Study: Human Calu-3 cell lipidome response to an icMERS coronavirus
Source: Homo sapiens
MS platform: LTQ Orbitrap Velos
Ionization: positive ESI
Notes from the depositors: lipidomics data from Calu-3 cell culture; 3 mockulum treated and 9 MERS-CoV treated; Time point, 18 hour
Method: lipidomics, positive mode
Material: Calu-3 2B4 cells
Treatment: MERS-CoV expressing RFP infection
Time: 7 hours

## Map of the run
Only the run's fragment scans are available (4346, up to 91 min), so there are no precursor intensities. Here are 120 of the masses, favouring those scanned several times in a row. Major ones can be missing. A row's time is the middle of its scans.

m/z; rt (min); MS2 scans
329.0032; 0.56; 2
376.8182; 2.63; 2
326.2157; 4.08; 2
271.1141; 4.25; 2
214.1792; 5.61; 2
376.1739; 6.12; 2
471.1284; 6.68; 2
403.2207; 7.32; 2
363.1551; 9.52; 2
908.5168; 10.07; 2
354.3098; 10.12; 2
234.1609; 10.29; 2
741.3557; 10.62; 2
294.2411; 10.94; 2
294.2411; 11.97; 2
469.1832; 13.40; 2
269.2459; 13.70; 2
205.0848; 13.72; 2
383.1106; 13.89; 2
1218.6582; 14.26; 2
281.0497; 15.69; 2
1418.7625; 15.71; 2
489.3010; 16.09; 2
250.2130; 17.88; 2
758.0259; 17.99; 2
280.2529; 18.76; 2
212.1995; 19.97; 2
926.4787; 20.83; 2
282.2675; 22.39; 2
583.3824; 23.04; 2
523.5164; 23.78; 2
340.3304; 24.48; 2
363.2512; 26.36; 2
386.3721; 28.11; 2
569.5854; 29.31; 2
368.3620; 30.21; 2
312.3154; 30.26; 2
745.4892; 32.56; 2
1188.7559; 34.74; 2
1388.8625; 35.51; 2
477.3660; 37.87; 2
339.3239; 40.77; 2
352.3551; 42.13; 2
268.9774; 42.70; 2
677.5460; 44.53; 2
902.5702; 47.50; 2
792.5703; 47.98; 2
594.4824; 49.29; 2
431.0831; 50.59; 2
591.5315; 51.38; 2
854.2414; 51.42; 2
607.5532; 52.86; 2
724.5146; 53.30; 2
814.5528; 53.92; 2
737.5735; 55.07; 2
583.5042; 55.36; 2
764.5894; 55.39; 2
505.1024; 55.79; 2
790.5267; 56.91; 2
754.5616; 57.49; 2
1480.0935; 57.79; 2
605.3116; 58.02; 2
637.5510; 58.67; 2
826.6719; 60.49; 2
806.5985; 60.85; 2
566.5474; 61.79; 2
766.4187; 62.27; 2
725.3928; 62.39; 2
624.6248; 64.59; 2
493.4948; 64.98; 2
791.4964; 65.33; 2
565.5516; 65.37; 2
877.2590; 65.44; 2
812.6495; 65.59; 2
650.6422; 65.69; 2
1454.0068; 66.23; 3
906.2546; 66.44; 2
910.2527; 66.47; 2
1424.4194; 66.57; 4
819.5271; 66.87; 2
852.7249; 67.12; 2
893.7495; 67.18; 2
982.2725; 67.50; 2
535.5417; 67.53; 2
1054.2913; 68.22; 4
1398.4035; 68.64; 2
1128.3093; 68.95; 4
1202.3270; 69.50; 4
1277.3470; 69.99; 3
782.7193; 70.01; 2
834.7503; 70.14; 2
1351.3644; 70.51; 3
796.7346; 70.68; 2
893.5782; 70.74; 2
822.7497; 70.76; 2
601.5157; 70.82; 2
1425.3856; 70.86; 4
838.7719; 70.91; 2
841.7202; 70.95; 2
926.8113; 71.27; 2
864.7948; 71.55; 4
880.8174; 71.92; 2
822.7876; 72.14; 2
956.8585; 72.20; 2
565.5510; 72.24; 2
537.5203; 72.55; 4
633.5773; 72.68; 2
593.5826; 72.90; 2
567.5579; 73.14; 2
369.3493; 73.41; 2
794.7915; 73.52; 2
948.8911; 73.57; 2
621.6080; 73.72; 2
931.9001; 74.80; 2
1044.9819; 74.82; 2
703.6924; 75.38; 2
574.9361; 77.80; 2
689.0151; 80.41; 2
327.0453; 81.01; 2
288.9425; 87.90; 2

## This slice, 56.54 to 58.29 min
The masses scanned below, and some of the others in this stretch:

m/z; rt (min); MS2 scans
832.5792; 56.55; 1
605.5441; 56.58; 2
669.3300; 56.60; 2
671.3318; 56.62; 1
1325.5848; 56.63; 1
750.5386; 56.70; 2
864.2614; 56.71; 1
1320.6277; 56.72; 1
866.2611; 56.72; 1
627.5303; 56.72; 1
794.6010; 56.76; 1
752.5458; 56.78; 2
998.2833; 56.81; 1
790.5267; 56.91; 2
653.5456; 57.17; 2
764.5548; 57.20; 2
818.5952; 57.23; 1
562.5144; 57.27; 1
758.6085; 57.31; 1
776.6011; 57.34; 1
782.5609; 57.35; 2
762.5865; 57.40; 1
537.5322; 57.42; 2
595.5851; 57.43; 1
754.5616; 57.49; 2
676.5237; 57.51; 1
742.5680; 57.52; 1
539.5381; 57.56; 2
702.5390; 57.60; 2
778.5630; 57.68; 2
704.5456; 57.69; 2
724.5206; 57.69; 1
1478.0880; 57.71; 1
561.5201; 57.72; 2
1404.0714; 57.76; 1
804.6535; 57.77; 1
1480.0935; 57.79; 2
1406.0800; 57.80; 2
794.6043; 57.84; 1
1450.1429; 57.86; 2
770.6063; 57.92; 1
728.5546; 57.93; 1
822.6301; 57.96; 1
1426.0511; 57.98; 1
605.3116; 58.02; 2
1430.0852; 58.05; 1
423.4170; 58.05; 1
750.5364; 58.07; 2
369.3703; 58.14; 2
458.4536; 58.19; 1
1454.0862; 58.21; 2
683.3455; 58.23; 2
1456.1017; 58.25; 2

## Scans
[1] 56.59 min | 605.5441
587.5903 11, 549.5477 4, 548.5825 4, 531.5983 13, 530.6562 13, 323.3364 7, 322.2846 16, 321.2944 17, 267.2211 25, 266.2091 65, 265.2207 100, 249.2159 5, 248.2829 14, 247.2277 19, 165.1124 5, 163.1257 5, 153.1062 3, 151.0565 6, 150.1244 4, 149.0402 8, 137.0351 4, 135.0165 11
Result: Composition C39H73O4+; not identified further. This scan alone may not settle the call.

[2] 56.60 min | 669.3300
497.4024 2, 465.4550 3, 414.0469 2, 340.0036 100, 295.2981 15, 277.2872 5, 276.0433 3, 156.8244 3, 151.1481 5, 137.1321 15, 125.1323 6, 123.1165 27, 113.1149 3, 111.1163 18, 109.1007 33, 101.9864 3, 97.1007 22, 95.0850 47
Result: Fragments with one fitting formula: 151.1481 C11H19+, 137.1321 C10H17+, 125.1323 C9H17+, 123.1165 C9H15+, 111.1163 C8H15+, 109.1007 C8H13+, 97.1007 C7H13+, 95.0850 C7H11+.

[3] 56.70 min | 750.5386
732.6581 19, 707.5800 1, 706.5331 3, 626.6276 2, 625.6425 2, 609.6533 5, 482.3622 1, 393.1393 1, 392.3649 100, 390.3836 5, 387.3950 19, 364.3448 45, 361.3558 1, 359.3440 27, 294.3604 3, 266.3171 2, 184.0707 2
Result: Composition C43H77NO7P+; not identified further. This scan alone may not settle the call. Confidence 0.98.

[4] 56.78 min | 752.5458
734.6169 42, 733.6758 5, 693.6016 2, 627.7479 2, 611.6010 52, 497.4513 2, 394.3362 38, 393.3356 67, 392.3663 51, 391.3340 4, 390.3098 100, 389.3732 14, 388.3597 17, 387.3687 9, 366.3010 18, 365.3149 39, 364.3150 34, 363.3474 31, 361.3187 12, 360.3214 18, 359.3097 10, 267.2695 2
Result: Best ion formula, uncertain: C43H77NO7P+. What was isolated is the M+2 isotope of that ion.

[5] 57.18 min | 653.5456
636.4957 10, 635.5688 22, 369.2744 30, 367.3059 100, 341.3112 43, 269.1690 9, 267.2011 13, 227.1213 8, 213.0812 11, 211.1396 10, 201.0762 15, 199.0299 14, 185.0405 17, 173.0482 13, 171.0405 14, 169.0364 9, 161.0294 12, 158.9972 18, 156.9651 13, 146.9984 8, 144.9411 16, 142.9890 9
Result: Composition C43H73O4+; not identified further. This scan alone may not settle the call. Some main peaks are unassigned, so the spectrum may be mixed.

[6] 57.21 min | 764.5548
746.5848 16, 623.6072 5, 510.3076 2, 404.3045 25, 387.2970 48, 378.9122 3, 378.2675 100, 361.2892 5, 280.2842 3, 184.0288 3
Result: A weak lead: PC 36:4, C44H80NO8P, [M+H-H2O]+. Confidence 0.61.
Fragment ions:
361.2892 C27H37+

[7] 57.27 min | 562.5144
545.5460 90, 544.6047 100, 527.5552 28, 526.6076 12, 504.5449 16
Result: Likely inorganic or metal-containing ion. Confidence 0.65.

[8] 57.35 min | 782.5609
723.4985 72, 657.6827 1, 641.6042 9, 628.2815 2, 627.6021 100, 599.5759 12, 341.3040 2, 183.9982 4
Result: Best ion formula, uncertain: C42H82NNaO8P+. This scan alone may not settle the call. Confidence 0.73.
Fragment ions:
183.9982 CH8NNaO6P+
599.5759 C41H75O2+
627.6021 C41H80NaO2+ (loss of CH2NO6P)
641.6042 C40H81O5+ (loss of C2HNNaO3P)

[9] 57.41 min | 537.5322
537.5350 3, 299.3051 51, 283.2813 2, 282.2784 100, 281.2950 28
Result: Likely N-[2-(hexadecanoylamino)ethyl]hexadecanamide, CCCCCCCCCCCCCCCC(=O)NCCNC(=O)CCCCCCCCCCCCCCC or a close isomer (C34H68N2O2, [M+H]+). Confidence 0.73.
Fragment ions:
281.2950 C18H37N2+
282.2784 C18H36NO+
299.3051 C18H39N2O+
537.5350 C34H69N2O2+ (precursor)

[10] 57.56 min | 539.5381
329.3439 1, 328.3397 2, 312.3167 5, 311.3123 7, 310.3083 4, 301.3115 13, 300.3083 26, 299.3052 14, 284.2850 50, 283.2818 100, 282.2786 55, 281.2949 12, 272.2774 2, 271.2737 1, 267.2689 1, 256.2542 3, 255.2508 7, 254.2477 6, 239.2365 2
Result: Best ion formula, uncertain: C34H69N2O2+. What was isolated is the M+2 isotope of that ion.

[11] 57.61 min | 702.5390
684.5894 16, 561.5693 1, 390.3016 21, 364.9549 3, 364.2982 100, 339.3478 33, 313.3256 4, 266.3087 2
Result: A weak lead: PE O-34:2, C39H76NO7P, [M+H]+. This scan alone may not settle the call. Confidence 0.67.

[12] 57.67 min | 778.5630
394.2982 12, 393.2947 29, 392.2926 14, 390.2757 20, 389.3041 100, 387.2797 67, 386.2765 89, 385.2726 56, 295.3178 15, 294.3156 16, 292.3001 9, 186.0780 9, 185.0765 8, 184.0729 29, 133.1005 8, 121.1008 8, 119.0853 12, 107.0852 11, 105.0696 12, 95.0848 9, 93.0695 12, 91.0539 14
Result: Best ion formula, uncertain: C45H79NO7P+. What was isolated is the M+2 isotope of that ion. Confidence 0.51.

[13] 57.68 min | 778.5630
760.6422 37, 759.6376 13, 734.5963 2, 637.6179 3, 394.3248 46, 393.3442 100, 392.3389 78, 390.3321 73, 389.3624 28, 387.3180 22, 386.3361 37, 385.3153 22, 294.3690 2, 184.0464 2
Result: Best ion formula, uncertain: C45H79NO7P+. What was isolated is the M+2 isotope of that ion.

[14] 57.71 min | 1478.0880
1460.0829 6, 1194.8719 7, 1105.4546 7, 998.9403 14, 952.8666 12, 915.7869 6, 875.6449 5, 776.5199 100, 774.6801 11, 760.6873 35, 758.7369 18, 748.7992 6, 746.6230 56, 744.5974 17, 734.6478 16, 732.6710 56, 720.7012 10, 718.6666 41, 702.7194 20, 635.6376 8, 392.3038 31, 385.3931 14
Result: Best ion formula, uncertain: C82H156N2NaO14P2+. This ion alone may not settle the call. Some main peaks are unassigned, so the spectrum may be mixed.

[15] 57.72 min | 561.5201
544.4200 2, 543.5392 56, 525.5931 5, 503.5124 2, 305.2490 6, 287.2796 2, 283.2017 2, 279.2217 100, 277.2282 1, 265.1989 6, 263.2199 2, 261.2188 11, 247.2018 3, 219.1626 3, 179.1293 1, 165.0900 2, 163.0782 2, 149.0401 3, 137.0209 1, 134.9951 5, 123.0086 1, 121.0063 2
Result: Best ion formula, uncertain: C37H69O3+. This scan alone may not settle the call. Some main peaks are unassigned, so the spectrum may be mixed.

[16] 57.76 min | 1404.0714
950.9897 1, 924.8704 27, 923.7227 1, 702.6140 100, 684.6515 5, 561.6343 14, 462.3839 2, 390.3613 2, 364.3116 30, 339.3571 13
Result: Best ion formula, uncertain: C78H153N2O14P2+. This ion alone may not settle the call. Some main peaks are unassigned, so the spectrum may be mixed.

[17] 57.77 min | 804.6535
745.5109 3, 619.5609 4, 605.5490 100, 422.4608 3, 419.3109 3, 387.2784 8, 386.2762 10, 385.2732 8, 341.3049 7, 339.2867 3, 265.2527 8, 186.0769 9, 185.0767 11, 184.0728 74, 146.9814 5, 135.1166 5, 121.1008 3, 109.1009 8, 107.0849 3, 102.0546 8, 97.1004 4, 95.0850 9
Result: Fragments with one fitting formula: 109.1009 C8H13+, 102.0546 C4H8NO2+, 95.0850 C7H11+.

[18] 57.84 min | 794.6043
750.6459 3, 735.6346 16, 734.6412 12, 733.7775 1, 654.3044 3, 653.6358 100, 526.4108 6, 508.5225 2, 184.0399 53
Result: Best ion formula, uncertain: C46H85NO7P+. This scan alone may not settle the call.

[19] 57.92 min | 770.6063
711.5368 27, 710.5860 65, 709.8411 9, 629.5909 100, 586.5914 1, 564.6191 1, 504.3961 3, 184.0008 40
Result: Losses from the precursor: C3H9N to 711.5368, C2H4O2 to 710.5860, C2H8NO4P to 629.5909.

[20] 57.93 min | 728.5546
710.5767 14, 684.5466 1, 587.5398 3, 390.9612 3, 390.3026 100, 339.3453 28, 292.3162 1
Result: A weak lead: PE 36:1, C41H80NO8P, [M+H-H2O]+. This scan alone may not settle the call. Confidence 0.70.

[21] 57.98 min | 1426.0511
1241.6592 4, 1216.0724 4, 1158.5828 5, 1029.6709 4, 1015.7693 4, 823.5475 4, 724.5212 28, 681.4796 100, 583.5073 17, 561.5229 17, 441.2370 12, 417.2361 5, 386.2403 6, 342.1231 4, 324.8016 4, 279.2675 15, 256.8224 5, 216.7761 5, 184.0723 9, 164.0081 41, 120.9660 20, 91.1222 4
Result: Best ion formula, uncertain: C78H152N2NaO14P2+. This ion alone may not settle the call. Some main peaks are unassigned, so the spectrum may be mixed.

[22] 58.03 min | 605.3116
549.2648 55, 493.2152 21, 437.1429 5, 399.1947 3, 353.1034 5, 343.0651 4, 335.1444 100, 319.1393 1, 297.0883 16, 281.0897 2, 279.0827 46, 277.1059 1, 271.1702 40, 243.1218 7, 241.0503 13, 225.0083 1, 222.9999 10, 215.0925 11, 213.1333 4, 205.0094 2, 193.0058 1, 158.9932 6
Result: Composition C33H51O6P2+; not identified further. This scan alone may not settle the call.

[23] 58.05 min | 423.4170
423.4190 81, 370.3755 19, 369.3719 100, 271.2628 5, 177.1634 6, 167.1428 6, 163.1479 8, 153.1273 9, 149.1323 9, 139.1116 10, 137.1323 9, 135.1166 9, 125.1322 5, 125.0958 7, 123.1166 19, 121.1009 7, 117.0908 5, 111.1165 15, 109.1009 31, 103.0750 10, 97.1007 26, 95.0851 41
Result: Candidate ion formulas, none certain: C28H55O2+ 0.88. The first would be C28H54O2 as [M+H]+. If C28H55O2+: peaks explained: 369.3719 C24H49O2+, 271.2628 C17H35O2+, 177.1634 C13H21+, 167.1428 C11H19O+, 163.1479 C12H19+, 153.1273 C10H17O+, 149.1323 C11H17+, 139.1116 C9H15O+, 137.1323 C10H17+, 135.1166 C10H15+, 125.1322 C9H17+, 125.0958 C8H13O+, 123.1166 C9H15+, 121.1009 C9H13+, 117.0908 C6H13O2+, 111.1165 C8H15+, 109.1009 C8H13+, 103.0750 C5H11O2+, 97.1007 C7H13+, 95.0851 C7H11+.

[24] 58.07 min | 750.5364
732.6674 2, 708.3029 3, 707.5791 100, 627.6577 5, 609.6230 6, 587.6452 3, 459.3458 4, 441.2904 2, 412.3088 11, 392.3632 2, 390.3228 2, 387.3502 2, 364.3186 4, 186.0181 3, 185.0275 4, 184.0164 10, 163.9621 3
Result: Composition C41H78NNaO7P+; not identified further. This scan alone may not settle the call. Some main peaks are unassigned, so the spectrum may be mixed.

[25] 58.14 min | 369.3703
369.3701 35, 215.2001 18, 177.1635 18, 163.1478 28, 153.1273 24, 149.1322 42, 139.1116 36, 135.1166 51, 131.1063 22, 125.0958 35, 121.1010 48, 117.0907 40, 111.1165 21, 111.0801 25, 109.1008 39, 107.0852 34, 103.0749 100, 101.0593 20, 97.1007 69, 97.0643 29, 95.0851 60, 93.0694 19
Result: Tentatively Methyl tricosanoate, CCCCCCCCCCCCCCCCCCCCCCC(=O)OC or a related isomer (C24H48O2, [M+H]+). Confidence 0.52.
Fragment ions:
93.0694 C7H9+
95.0851 C7H11+
97.0643 C6H9O+
97.1007 C7H13+
101.0593 C5H9O2+
103.0749 C5H11O2+
107.0852 C8H11+
109.1008 C8H13+
111.0801 C7H11O+
111.1165 C8H15+
117.0907 C6H13O2+
121.1010 C9H13+
125.0958 C8H13O+
131.1063 C7H15O2+
135.1166 C10H15+
139.1116 C9H15O+
149.1322 C11H17+
153.1273 C10H17O+
163.1478 C12H19+
177.1635 C13H21+
215.2001 C13H27O2+ (loss of C11H22)
369.3701 C24H49O2+ (precursor)
Possible structures for C24H48O2 [M+H]+ (probability):
Methyl tricosanoate, CCCCCCCCCCCCCCCCCCCCCCC(=O)OC (0.40)
Ethyl docosanoate, CCCCCCCCCCCCCCCCCCCCCC(=O)OCC (0.05)
none of these (0.55)

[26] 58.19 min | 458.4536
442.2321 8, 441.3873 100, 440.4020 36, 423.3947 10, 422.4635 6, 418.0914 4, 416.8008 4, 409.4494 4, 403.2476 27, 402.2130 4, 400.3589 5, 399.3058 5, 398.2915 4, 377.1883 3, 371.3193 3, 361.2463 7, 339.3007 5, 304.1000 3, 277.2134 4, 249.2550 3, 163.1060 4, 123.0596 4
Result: Best ion formula, uncertain: C28H60NO3+. This scan alone may not settle the call. Some main peaks are unassigned, so the spectrum may be mixed.

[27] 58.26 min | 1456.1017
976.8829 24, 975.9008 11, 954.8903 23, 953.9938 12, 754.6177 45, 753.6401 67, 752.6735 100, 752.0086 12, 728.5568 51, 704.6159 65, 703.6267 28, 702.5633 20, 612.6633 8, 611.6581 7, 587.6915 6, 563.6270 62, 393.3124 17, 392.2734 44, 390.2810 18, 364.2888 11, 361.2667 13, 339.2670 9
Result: Best ion formula, uncertain: C82H157N2O14P2+. This ion alone may not settle the call. Some main peaks are unassigned, so the spectrum may be mixed.

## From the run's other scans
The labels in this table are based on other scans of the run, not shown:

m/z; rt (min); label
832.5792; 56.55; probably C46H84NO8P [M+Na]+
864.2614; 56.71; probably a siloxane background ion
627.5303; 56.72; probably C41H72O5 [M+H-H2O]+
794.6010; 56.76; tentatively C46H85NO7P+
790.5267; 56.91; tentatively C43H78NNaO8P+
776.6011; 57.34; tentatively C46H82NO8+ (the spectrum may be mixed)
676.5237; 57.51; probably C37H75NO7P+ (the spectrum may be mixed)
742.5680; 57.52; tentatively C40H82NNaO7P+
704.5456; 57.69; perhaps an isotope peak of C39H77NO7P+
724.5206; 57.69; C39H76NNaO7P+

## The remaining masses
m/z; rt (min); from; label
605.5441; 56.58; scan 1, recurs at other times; probably C39H73O4+ (perhaps background, or a peak's tail)
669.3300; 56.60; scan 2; unknown
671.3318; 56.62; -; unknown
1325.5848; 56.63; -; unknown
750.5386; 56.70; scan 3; probably C43H77NO7P+
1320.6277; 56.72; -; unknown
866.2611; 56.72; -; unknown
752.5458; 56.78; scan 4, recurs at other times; perhaps an isotope peak of C43H77NO7P+ (perhaps background, or a peak's tail)
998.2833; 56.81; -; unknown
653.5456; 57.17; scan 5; probably C43H73O4+ (the spectrum may be mixed)
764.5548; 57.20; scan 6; tentatively PC 36:4, C44H80NO8P [M+H-H2O]+
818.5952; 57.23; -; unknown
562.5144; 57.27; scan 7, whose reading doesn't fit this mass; unknown
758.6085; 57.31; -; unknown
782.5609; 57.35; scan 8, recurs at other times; tentatively C42H82NNaO8P+ (perhaps background, or a peak's tail)
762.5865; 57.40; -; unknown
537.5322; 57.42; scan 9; likely N-[2-(hexadecanoylamino)ethyl]hexadecanamide or an isomer, C34H68N2O2 [M+H]+, usually a lab contaminant
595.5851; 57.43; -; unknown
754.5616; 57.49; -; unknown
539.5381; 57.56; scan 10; perhaps an isotope peak of C34H69N2O2+
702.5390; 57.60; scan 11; tentatively PE O-34:2, C39H76NO7P [M+H]+
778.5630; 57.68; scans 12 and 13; perhaps an isotope peak of C45H79NO7P+
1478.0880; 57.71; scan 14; tentatively C82H156N2NaO14P2+ (the spectrum may be mixed)
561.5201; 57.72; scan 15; tentatively C37H69O3+ (the spectrum may be mixed)
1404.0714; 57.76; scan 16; tentatively C78H153N2O14P2+ (the spectrum may be mixed)
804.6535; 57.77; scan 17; unknown
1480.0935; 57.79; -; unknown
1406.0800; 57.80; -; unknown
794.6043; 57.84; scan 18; tentatively C46H85NO7P+
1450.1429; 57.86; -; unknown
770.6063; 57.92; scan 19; unknown
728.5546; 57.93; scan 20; tentatively PE 36:1, C41H80NO8P [M+H-H2O]+
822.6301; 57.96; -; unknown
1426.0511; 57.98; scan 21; tentatively C78H152N2NaO14P2+ (the spectrum may be mixed)
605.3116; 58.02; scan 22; probably C33H51O6P2+
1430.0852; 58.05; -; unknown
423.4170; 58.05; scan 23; unknown
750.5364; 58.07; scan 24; probably C41H78NNaO7P+ (the spectrum may be mixed)
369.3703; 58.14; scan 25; tentatively Methyl tricosanoate or an isomer, C24H48O2 [M+H]+
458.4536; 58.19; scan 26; tentatively C28H60NO3+ (the spectrum may be mixed)
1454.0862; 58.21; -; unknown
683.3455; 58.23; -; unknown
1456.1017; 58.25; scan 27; tentatively C82H157N2O14P2+ (the spectrum may be mixed)